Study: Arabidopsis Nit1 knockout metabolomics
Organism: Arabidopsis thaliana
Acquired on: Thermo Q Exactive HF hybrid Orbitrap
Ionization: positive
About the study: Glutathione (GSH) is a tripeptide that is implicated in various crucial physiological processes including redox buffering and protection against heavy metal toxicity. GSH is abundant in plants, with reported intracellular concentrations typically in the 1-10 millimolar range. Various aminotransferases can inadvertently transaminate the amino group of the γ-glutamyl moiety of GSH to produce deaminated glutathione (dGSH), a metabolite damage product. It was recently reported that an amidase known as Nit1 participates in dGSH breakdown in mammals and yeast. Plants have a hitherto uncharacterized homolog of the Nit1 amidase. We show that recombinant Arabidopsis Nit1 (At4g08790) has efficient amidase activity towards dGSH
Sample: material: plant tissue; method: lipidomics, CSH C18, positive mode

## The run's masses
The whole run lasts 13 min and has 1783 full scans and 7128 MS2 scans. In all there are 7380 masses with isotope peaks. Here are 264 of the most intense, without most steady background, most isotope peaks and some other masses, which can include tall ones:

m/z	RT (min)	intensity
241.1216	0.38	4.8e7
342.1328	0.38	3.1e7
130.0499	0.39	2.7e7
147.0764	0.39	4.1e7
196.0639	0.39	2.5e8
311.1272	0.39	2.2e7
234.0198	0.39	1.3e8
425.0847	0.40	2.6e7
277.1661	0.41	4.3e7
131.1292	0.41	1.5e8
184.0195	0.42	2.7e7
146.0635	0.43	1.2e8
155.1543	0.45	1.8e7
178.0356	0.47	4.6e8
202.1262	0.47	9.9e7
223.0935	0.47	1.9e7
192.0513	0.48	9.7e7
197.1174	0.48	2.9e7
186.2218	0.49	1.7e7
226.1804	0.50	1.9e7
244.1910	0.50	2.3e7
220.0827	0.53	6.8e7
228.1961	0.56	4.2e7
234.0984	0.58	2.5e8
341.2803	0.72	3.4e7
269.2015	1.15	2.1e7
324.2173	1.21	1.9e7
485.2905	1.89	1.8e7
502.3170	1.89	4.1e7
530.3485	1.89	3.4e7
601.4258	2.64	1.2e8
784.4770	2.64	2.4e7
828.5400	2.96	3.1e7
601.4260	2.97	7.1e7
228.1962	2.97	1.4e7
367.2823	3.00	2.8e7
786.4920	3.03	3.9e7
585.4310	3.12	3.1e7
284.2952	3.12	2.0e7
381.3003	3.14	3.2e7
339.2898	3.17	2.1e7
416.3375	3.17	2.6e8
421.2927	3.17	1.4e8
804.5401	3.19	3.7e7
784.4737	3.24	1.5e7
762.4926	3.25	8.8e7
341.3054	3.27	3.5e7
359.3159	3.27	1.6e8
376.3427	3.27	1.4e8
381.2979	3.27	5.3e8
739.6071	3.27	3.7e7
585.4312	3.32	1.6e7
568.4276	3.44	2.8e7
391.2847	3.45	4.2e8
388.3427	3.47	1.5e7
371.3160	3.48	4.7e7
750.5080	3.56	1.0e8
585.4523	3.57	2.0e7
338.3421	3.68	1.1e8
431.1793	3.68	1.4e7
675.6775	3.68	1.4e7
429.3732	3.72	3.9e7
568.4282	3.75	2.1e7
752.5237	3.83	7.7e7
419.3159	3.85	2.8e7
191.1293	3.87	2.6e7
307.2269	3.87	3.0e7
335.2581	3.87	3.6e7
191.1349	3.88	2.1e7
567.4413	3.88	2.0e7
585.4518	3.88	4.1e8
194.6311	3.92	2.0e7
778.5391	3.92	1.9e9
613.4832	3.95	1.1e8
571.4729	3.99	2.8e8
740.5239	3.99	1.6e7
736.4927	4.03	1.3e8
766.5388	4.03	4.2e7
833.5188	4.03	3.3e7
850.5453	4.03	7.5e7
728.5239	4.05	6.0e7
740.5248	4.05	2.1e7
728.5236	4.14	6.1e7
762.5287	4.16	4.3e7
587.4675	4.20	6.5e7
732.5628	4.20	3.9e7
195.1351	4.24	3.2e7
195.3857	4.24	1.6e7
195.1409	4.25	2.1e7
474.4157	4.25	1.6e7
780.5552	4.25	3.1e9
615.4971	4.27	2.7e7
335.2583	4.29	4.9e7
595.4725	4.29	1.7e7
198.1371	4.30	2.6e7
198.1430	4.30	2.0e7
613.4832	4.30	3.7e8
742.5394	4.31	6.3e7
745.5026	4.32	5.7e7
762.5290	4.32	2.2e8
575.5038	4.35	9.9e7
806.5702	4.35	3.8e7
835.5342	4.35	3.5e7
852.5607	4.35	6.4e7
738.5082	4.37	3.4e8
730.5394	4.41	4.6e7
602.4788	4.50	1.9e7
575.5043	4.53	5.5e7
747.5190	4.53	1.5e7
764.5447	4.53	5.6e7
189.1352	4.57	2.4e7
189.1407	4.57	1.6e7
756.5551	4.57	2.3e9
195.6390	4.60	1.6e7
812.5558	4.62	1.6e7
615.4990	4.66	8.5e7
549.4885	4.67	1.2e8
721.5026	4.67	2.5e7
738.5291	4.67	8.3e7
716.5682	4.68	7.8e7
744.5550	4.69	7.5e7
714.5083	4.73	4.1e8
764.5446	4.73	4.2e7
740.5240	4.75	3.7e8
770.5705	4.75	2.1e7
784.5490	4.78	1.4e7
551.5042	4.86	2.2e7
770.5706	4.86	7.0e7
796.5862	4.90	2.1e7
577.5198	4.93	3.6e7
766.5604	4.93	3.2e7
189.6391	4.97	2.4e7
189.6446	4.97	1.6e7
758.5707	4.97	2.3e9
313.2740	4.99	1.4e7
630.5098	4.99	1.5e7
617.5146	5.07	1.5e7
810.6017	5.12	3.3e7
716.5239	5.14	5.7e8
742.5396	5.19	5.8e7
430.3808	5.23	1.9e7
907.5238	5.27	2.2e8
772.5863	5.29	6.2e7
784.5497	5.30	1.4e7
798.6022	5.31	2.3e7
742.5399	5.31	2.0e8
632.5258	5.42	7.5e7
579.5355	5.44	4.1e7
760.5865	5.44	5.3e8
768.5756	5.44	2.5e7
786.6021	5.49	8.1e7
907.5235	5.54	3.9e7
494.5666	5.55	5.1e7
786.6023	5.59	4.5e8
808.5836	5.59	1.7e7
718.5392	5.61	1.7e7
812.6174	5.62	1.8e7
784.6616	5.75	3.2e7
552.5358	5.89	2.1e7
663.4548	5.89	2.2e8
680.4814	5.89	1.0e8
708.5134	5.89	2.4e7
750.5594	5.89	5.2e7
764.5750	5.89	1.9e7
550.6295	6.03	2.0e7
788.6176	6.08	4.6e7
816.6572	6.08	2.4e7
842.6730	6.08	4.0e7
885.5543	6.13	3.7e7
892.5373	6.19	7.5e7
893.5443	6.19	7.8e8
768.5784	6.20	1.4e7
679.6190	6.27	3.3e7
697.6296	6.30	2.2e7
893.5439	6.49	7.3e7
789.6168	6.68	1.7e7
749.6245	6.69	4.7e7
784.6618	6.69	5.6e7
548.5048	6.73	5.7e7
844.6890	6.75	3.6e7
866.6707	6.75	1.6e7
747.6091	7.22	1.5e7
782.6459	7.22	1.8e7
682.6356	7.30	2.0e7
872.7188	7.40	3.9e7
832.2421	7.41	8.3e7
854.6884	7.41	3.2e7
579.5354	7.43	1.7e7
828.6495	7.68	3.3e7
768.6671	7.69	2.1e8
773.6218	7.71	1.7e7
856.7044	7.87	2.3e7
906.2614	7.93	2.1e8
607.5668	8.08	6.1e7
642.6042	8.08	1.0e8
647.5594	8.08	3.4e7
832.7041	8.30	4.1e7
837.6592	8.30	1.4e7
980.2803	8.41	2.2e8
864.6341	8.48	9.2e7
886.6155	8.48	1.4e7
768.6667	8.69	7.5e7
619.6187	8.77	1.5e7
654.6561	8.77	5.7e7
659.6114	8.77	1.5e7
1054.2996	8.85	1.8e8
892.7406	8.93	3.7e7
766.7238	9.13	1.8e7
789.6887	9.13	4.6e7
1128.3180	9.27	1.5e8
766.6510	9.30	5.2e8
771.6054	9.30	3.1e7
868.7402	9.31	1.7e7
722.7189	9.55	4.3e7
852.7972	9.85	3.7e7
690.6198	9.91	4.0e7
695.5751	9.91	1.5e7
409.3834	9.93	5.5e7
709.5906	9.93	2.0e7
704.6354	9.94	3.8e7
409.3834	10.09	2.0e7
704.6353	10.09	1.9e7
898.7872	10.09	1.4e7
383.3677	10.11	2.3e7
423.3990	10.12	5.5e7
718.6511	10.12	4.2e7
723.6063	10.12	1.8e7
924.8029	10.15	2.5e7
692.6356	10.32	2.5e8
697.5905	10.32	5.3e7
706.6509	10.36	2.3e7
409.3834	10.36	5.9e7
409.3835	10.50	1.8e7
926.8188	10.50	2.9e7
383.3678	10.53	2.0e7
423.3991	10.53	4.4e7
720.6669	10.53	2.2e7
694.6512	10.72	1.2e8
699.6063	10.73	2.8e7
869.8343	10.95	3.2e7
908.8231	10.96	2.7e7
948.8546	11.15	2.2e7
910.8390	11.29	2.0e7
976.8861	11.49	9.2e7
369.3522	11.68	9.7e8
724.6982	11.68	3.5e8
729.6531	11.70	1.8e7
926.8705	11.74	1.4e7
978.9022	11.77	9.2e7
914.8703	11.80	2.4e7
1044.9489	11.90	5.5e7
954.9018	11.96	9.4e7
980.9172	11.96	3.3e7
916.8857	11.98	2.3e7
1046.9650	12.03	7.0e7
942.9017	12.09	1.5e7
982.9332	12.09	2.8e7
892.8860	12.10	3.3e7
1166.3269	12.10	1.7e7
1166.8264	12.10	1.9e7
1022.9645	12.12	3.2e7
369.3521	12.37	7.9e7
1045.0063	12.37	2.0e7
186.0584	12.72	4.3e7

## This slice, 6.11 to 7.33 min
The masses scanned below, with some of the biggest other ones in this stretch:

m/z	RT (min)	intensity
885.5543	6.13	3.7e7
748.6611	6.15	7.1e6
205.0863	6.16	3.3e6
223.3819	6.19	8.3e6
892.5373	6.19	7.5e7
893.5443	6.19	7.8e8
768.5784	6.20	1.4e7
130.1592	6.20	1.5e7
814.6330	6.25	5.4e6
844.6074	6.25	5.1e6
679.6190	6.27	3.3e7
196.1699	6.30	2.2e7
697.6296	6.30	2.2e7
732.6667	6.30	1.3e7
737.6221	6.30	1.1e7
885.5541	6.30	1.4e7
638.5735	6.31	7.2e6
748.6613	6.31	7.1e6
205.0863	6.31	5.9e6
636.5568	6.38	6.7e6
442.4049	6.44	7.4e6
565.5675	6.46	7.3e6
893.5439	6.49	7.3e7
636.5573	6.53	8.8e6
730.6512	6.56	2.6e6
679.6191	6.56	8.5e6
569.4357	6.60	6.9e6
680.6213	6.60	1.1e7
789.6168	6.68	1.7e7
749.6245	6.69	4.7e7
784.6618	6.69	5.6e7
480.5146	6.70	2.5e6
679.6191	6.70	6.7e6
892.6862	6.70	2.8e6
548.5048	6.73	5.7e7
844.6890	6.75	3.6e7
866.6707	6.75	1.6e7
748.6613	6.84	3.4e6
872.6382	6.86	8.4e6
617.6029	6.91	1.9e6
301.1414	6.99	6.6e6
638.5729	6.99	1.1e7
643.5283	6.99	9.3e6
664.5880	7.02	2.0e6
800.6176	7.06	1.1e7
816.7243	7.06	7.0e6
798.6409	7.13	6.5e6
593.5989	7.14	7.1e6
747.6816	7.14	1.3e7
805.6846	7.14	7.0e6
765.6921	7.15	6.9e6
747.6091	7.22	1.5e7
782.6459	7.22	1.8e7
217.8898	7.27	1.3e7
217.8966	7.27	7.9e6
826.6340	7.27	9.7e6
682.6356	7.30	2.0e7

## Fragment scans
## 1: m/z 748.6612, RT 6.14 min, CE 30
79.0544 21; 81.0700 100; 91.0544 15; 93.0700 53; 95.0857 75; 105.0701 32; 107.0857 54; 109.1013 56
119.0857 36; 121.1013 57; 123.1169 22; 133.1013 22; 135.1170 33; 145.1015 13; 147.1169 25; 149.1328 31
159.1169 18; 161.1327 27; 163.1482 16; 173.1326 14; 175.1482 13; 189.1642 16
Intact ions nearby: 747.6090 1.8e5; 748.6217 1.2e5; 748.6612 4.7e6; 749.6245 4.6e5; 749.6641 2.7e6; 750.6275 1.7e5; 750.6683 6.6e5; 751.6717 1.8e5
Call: Ion formula probably C50H86NO3+.

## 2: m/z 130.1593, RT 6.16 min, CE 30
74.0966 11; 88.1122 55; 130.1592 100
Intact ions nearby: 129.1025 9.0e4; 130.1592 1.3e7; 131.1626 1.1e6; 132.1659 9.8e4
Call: Composition C8H20N+; not identified further.

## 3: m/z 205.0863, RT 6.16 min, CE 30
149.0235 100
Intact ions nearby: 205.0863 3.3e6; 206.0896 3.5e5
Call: Composition C12H13O3+; not identified further. May be an in-source fragment.

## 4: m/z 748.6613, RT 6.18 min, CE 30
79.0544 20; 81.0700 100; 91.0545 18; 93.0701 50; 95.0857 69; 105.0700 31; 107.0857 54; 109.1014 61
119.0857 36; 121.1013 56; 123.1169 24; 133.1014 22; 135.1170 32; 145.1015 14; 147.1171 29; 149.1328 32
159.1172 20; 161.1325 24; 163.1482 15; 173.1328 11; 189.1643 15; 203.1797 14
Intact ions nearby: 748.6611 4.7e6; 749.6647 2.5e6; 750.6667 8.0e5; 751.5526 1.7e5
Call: Ion formula probably C50H86NO3+.

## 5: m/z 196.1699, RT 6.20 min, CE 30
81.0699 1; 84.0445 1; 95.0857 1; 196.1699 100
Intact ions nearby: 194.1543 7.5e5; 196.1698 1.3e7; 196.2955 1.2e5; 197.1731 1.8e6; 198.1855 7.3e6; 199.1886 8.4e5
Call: Composition C12H22NO+; not identified further.

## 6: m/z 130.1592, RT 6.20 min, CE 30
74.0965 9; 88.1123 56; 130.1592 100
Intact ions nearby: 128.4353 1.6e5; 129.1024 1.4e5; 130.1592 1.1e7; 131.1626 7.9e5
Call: Composition C8H20N+; not identified further.

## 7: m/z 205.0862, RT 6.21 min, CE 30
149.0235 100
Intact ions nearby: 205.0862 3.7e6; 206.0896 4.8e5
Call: Composition C12H13O3+; not identified further.

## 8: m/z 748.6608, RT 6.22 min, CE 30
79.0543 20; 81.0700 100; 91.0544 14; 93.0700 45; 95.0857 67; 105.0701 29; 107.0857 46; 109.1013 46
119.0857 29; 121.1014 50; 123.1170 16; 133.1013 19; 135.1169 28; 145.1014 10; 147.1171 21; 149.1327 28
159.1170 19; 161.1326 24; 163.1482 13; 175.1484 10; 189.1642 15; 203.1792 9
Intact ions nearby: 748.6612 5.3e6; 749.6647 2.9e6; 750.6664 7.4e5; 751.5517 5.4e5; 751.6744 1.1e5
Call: Ion formula probably C50H86NO3+.

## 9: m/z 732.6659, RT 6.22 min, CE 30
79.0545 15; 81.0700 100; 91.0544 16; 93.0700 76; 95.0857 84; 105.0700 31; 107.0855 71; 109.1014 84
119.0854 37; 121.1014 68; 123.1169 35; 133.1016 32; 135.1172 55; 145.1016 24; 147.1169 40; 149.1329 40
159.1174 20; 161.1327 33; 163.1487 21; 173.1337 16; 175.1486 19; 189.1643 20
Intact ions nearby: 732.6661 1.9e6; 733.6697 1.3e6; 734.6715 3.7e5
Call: Ion C50H86NO2+, likely [M+NH4]+ of C50H82O2; structure open.

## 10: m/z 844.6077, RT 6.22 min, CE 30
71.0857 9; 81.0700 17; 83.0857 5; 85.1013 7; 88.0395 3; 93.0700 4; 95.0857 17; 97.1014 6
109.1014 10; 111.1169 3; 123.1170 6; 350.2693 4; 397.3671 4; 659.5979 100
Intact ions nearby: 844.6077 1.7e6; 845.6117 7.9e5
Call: PS 40:2, C46H86NO10P, [M+H]+; phosphatidylserine by its class-specific fragments.

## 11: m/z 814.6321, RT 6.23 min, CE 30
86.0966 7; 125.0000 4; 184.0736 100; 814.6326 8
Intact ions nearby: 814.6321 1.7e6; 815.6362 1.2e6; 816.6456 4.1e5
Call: Ion C46H89NO8P+, likely [M+H]+ of C46H88NO8P; structure open. Class: Glycerophospholipids.

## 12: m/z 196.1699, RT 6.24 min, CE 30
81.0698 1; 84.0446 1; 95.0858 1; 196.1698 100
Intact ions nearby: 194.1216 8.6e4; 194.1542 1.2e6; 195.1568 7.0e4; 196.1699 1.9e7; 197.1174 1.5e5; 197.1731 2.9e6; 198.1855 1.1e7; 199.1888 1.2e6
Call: Composition C12H22NO+; not identified further.

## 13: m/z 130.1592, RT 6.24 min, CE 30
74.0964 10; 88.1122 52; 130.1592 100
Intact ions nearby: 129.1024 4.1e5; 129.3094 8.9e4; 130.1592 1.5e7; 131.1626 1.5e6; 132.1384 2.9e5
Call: Composition C8H20N+; not identified further.

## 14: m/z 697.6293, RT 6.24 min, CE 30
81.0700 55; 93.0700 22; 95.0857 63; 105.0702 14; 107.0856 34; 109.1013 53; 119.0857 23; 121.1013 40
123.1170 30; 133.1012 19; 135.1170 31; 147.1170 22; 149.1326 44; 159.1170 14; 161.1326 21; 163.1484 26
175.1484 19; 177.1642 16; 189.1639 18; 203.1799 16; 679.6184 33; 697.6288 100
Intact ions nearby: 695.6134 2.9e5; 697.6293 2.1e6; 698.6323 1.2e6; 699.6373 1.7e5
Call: Comes out with scan 9, and together they fit one molecule, C50H82O2, as [M+NH4]+ there and [M+H-H2O]+ here. So this ion is probably C50H81O+.

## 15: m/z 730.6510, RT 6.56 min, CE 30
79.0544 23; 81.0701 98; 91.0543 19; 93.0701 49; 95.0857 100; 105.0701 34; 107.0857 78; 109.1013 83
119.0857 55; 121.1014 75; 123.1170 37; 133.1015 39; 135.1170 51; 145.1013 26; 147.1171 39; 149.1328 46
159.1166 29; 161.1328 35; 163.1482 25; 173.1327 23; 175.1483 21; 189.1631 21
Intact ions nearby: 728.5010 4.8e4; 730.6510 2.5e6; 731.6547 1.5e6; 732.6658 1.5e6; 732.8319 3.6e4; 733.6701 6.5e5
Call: Ion C50H84NO2+, likely [M+NH4]+ of C50H80O2; structure open.

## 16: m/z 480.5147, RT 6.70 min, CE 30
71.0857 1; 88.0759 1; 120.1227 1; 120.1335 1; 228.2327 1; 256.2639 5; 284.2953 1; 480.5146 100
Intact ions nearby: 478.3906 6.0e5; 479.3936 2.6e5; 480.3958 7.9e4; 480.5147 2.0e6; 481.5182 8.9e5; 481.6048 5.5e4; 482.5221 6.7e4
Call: Ion C32H66NO+, likely [M+H]+ of C32H65NO; structure open.
Ranked candidates for C32H65NO [M+H]+:
N-hexadecylhexadecanamide, CCCCCCCCCCCCCCCCNC(=O)CCCCCCCCCCCCCCC, p=0.43
N-octadecyltetradecanamide, CCCCCCCCCCCCCCCCCCNC(=O)CCCCCCCCCCCCC, p=0.18
none of these, p=0.39

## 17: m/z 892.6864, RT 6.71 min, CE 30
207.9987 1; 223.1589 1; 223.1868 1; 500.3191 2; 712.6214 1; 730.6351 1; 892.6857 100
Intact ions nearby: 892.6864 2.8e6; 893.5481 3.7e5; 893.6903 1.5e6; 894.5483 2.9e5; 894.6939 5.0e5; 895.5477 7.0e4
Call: Ion C50H95NNaO10+, likely [M+Na]+ of C50H95NO10; structure open.

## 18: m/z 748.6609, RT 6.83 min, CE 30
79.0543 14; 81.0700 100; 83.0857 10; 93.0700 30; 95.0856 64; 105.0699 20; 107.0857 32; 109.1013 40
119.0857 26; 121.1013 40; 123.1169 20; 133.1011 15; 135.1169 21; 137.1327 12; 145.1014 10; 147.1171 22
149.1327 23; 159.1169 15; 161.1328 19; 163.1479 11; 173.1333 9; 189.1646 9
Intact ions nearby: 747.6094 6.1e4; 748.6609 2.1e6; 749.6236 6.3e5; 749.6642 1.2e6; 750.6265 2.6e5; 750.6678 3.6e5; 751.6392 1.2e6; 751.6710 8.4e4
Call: Ion formula probably C50H86NO3+.

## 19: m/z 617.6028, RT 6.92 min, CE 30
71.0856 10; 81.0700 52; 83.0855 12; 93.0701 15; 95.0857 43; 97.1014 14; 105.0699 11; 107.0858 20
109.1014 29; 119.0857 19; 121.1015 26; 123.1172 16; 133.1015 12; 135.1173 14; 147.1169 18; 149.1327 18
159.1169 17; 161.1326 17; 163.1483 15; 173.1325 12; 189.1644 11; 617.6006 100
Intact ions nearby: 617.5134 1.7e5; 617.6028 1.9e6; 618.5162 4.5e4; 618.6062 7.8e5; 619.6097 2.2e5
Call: Precursor ion composition C45H77+; no structure assigned.

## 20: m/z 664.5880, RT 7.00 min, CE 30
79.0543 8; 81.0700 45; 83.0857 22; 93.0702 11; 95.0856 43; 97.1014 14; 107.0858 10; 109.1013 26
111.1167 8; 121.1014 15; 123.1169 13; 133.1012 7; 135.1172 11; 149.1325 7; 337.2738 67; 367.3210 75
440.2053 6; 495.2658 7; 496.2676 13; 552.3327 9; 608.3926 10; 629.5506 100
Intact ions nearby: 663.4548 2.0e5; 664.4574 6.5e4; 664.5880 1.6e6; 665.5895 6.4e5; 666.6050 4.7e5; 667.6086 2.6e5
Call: diacylglycerol; DG 18:2_20:1; C41H74O5; [M+NH4]+.

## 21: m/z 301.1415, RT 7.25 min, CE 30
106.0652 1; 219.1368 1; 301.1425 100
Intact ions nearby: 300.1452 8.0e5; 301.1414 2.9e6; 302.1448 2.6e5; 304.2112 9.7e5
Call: Composition C16H22NaO4+; not identified further. Another ion of the same compound would help confirm this.

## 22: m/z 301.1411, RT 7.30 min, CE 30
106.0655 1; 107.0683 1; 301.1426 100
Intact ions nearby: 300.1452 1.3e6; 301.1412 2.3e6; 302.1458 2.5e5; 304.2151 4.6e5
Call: Composition C16H22NaO4+; not identified further. Another ion of the same compound would help confirm this.

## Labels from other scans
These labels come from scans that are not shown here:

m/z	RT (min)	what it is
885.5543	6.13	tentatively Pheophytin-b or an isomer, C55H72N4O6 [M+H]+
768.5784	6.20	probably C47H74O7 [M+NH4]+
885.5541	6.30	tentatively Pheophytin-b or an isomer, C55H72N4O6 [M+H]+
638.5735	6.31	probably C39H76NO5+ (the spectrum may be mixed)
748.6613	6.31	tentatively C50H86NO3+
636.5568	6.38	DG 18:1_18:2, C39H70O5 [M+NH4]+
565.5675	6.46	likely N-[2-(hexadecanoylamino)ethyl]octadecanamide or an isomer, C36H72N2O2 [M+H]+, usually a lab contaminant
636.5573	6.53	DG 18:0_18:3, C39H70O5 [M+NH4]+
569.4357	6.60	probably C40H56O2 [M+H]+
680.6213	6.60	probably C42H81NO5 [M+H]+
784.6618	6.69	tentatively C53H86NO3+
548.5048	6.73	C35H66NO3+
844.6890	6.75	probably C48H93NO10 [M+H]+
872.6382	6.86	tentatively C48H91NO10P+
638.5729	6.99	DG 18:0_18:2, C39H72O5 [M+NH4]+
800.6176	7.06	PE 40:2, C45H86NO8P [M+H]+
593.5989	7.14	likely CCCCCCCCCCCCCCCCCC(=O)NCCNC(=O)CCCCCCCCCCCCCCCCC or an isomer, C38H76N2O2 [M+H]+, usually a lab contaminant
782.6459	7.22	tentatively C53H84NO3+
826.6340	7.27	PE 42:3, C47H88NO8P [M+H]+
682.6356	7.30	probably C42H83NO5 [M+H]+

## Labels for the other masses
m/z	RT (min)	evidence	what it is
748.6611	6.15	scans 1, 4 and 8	tentatively C50H86NO3+
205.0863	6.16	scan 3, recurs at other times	C12H13O3+ (perhaps background, or a peak's tail)
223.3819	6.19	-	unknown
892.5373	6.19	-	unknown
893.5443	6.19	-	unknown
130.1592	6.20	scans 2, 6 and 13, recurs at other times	C8H20N+ (perhaps background, or a peak's tail)
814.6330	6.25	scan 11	probably C46H88NO8P [M+H]+
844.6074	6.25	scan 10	PS 40:2, C46H86NO10P [M+H]+
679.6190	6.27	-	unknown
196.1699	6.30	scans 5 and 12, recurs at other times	C12H22NO+ (perhaps background, or a peak's tail)
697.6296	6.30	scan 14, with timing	probably [M+H-H2O]+ of the molecule that gives 732.6667 (C50H82O2)
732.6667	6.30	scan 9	probably C50H82O2 [M+NH4]+
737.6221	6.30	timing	probably [M+Na]+ of the molecule that gives 732.6667 (C50H82O2)
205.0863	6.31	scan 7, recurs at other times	C12H13O3+ (perhaps background, or a peak's tail)
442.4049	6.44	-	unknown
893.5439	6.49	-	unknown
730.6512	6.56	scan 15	probably C50H80O2 [M+NH4]+
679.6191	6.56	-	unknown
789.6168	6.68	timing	probably [M+Na]+ of the molecule that gives 784.6618 (tentatively C53H82O3)
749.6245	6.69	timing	probably [M+H-H2O]+ of the molecule that gives 784.6618 (tentatively C53H82O3)
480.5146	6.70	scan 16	probably C32H65NO [M+H]+
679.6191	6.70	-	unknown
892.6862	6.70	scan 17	probably C50H95NO10 [M+Na]+
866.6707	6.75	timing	probably [M+Na]+ of the molecule that gives 844.6890 (C48H93NO10)
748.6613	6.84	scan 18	tentatively C50H86NO3+
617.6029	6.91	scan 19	C45H77+
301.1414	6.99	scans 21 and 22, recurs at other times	probably C16H22NaO4+ (perhaps background, or a peak's tail)
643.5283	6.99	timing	probably [M+Na]+ of the molecule that gives 638.5729 (DG 18:0_18:2)
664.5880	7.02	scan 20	DG 18:2_20:1, C41H74O5 [M+NH4]+
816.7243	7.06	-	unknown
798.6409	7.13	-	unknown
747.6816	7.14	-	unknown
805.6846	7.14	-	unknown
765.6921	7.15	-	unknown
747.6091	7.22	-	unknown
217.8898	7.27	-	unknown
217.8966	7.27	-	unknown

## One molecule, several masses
- At 6.30 min, 3 masses probably come from one molecule, C50H82O2: 732.6667 [M+NH4]+, 737.6221 [M+Na]+ and 697.6296 [M+H-H2O]+.
- At 6.69 min, 3 masses probably come from one molecule, C53H82O3: 784.6618 [M+NH4]+, 789.6168 [M+Na]+ and 749.6245 [M+H-H2O]+.
- At 6.75 min, 2 masses probably come from one molecule, C48H93NO10: 844.6890 [M+H]+ and 866.6707 [M+Na]+.
- At 6.99 min, 2 masses probably come from one molecule, DG 18:0_18:2 (C39H72O5): 638.5729 [M+NH4]+ and 643.5283 [M+Na]+.